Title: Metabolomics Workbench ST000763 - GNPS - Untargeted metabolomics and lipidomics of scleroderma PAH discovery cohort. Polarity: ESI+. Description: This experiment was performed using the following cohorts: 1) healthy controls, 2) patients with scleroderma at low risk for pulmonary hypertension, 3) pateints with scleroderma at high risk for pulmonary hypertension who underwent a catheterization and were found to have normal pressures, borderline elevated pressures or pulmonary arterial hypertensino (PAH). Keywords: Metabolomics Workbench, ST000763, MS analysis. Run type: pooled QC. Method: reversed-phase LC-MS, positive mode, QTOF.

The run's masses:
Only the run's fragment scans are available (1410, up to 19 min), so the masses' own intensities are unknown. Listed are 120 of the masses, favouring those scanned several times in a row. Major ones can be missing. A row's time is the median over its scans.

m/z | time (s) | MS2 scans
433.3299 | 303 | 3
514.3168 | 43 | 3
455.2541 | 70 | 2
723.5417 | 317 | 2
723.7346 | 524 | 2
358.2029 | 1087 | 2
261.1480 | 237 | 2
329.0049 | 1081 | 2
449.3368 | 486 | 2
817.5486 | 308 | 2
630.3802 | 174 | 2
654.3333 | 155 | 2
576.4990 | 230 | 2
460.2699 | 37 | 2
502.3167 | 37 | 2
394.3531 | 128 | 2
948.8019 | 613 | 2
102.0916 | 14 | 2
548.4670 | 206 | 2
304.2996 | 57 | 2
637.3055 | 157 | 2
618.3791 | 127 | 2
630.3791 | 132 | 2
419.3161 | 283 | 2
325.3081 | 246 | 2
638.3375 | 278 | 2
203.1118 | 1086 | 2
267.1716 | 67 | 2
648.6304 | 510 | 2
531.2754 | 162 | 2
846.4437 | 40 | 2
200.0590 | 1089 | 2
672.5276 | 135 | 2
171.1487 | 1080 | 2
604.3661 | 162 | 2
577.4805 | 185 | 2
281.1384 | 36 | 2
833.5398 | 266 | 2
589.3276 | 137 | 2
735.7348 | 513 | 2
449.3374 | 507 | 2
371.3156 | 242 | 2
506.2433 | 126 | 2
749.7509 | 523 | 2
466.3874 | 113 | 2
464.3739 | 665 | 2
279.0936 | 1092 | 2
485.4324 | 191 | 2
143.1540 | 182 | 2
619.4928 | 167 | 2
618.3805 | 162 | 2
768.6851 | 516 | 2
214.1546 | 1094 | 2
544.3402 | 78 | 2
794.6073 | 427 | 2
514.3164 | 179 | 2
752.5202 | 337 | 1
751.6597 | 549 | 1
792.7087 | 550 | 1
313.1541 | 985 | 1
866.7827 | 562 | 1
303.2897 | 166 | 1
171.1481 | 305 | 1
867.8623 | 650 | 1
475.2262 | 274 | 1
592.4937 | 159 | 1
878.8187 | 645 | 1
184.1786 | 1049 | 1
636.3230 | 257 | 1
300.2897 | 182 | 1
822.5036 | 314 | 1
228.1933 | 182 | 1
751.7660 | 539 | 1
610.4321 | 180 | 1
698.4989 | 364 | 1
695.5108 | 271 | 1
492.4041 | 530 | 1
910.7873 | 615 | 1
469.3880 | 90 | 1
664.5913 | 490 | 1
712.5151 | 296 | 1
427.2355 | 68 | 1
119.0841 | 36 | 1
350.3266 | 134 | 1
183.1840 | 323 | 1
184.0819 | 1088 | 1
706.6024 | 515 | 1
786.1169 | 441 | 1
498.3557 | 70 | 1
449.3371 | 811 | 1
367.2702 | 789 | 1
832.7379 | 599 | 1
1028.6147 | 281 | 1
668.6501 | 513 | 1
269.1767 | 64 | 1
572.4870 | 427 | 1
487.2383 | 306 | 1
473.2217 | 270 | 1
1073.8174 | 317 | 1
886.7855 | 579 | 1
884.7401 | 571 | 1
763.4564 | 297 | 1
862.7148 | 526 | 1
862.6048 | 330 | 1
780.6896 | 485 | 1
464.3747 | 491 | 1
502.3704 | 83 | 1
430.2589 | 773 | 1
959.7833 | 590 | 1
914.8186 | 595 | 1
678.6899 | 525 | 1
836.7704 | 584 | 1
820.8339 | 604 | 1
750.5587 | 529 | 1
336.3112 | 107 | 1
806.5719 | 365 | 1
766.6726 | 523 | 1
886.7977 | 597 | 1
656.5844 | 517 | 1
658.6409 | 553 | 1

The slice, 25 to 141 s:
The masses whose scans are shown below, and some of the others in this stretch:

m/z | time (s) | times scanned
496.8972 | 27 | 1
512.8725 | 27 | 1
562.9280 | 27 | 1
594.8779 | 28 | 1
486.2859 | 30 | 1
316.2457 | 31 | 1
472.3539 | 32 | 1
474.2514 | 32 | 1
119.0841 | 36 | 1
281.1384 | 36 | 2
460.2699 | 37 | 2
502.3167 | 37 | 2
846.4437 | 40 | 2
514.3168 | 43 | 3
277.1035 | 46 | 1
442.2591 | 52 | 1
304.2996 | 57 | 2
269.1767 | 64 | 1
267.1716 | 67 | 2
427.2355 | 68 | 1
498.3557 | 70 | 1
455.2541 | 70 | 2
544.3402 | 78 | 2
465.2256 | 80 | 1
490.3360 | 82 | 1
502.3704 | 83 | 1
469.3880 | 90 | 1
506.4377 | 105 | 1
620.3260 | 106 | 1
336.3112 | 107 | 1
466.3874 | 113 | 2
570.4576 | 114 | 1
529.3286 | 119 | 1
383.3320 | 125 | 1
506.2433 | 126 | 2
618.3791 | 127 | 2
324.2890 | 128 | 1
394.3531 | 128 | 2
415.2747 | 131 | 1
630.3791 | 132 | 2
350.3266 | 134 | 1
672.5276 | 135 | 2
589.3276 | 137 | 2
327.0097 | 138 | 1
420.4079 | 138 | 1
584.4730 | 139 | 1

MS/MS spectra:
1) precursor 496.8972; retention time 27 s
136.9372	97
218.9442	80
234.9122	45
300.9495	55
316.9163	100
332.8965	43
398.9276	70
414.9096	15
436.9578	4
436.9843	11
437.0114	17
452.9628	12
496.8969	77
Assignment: Likely inorganic or metal-containing ion.

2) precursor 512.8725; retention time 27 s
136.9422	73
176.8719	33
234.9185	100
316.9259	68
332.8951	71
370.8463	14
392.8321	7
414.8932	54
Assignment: Likely inorganic or metal-containing ion.

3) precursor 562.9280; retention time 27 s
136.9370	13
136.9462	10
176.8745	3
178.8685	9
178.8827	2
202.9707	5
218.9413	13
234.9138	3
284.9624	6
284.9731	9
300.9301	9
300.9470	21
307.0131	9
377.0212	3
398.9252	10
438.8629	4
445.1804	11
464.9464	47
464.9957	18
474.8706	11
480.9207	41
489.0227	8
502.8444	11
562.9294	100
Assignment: Likely inorganic or metal-containing ion. A better scan would help confirm this.

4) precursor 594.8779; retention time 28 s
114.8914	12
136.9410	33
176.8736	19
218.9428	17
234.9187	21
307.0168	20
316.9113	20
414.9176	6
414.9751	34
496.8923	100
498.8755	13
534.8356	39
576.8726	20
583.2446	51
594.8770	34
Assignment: Likely inorganic or metal-containing ion. A better scan would help confirm this.

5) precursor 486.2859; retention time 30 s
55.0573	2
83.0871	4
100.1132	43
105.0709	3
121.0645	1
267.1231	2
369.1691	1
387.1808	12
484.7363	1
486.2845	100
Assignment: By mass alone: 105.0709 C8H9+, 100.1132 C6H14N+. Candidate ion formulas, none certain: C28H40NO6+, score 0.50. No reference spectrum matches.

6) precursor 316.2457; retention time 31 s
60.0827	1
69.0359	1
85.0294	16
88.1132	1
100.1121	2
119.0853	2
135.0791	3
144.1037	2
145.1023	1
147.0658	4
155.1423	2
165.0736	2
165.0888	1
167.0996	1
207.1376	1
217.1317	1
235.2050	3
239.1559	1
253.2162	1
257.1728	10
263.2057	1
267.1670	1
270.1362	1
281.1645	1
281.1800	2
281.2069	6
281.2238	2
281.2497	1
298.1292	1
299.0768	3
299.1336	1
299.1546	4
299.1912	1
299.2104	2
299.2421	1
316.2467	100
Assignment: Neutral losses: H2O + NH3 to 281.2069, C3H9N to 257.1728. By mass alone: 100.1121 C6H14N+, 88.1132 C5H14N+, 85.0294 C4H5O2+. Often a marker: 85.0294 (the acylcarnitine marker); isomers are possible. Formula: undetermined. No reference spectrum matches.

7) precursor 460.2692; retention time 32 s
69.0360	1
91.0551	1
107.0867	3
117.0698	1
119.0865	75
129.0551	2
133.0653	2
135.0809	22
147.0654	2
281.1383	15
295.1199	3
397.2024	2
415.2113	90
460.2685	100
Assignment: Ion formula probably C26H38NO6+.
Peak assignments: 460.2685 C26H38NO6+ precursor | 415.2113 C24H31O6+ | 281.1383 C15H21O5+ | 135.0809 C9H11O+ | 119.0865 C9H11+

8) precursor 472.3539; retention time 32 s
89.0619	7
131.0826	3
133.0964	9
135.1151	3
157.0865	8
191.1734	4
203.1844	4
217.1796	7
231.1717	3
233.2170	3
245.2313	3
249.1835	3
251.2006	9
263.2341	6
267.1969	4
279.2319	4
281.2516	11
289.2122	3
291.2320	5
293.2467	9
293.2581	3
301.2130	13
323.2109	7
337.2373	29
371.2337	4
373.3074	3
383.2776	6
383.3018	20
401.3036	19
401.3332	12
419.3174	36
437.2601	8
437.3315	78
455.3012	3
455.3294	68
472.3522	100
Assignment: By mass alone: 157.0865 C8H13O3+, 133.0964 C5H13N2O2+. Formula: undetermined. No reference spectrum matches.

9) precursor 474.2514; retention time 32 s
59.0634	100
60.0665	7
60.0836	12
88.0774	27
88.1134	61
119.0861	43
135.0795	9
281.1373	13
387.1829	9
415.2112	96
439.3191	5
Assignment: Ion formula probably C27H32N5O3+. A better scan would help confirm this.

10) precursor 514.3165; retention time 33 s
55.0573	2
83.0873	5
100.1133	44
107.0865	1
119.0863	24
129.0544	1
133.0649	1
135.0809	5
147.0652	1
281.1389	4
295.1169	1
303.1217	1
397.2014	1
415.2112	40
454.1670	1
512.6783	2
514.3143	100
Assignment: By mass alone: 135.0809 C9H11O+, 119.0863 C9H11+. Formula: undetermined. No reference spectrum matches.

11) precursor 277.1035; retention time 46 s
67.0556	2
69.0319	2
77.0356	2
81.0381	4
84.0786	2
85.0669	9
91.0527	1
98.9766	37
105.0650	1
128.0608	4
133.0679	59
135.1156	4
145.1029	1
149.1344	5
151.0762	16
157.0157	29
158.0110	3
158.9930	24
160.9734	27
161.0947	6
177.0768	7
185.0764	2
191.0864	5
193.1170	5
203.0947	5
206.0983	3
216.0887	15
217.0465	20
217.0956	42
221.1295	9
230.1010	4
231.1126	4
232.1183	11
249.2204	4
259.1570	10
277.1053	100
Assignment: Candidate ion formulas, none certain: C11H21N2O2S2+, score 0.09. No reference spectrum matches.

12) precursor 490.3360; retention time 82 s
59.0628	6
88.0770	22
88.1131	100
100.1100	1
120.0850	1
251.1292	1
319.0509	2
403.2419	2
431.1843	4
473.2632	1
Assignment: By mass alone: 88.1131 C5H14N+. Candidate ion formulas, none certain: C25H48NO8+, score 0.09. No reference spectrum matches.

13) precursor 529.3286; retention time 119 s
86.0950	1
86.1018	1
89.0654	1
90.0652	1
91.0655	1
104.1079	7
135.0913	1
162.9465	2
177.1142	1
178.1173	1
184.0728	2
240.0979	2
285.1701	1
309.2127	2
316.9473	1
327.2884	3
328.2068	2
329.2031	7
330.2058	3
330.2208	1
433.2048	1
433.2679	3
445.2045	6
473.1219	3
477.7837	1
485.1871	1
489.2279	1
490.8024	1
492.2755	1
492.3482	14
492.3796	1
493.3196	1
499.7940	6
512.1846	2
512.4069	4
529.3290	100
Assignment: Ion formula probably C26H51NaO7P+. Another ion of the same compound would help confirm this.

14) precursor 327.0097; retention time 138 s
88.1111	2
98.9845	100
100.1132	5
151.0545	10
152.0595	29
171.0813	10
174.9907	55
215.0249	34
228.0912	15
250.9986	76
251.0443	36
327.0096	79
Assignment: Ion C9H19Cl3O4P+, likely [M+H]+ of C9H18Cl3O4P; structure open.

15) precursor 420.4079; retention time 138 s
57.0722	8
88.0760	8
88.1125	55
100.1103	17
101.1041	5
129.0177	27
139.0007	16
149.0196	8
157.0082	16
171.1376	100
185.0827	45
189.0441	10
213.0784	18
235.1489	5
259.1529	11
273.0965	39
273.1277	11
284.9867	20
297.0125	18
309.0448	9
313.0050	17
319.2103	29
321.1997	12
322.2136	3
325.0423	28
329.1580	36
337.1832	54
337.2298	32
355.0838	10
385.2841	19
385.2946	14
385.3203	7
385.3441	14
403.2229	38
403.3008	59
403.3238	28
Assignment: By mass alone: 88.1125 C5H14N+, 88.0760 C4H10NO+. Formula: undetermined. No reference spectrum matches.

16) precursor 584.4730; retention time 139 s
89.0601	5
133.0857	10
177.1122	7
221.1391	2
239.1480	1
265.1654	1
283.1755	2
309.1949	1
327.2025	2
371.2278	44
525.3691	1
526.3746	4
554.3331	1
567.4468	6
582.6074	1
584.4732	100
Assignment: Tentatively CCCCCCCCCCCCCCOCCOCCOCCOCCOCCOCCOCCOCCO or a related isomer (C30H62O9, [M+NH4]+). Likely class: Organooxygen compounds.
Candidates for C30H62O9 [M+NH4]+, with the chance of each: CCCCCCCCCCCCCCOCCOCCOCCOCCOCCOCCOCCOCCO 0.39 | CCCCCCCCCCCCC(C)OCCOCCOCCOCCOCCOCCOCCOCCO (in silico) 0.05 | other 0.56
Peak assignments: 584.4732 C30H66NO9+ precursor | 567.4468 C30H63O9+ | 371.2278 C16H35O9+ | 327.2025 C14H31O8+ | 177.1122 C8H17O4+ | 133.0857 C6H13O3+ | 89.0601 C4H9O2+

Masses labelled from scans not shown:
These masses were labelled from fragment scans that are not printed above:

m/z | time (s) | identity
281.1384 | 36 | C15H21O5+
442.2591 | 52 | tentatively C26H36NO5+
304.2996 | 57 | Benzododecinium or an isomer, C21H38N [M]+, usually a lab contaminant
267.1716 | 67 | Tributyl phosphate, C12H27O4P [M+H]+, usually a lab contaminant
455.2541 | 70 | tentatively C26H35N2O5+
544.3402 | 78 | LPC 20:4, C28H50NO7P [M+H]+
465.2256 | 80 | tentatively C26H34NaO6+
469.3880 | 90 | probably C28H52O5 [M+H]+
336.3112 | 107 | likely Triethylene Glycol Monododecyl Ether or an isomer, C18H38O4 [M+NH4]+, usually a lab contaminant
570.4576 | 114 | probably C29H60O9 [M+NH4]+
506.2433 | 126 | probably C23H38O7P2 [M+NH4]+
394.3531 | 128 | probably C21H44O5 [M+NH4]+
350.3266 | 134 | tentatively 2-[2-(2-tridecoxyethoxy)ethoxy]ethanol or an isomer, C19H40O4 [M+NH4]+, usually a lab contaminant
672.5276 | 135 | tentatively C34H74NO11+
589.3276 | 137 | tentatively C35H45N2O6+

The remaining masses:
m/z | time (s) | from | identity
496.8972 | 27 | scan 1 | probably an inorganic or metal-containing ion
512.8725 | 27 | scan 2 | probably an inorganic or metal-containing ion
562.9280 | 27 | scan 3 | probably an inorganic or metal-containing ion
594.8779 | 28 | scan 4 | probably an inorganic or metal-containing ion
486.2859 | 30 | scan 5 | unknown
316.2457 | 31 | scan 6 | unknown
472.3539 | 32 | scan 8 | unknown
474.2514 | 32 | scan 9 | tentatively C27H32N5O3+
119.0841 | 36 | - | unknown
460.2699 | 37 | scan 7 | tentatively C26H38NO6+
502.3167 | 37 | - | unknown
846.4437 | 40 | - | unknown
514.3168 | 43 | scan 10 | unknown
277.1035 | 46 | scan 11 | unknown
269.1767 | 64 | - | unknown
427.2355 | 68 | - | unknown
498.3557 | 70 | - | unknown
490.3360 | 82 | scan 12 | unknown
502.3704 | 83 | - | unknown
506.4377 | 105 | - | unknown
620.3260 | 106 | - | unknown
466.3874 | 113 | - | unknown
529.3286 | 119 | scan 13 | tentatively C26H51NaO7P+
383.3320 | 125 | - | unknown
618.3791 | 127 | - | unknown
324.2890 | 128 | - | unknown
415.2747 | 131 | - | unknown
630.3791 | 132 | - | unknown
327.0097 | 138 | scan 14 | probably C9H18Cl3O4P [M+H]+
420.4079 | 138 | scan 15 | unknown
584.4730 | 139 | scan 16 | tentatively CCCCCCCCCCCCCCOCCOCCOCCOCCOCCOCCOCCOCCO or an isomer, C30H62O9 [M+NH4]+, usually a lab contaminant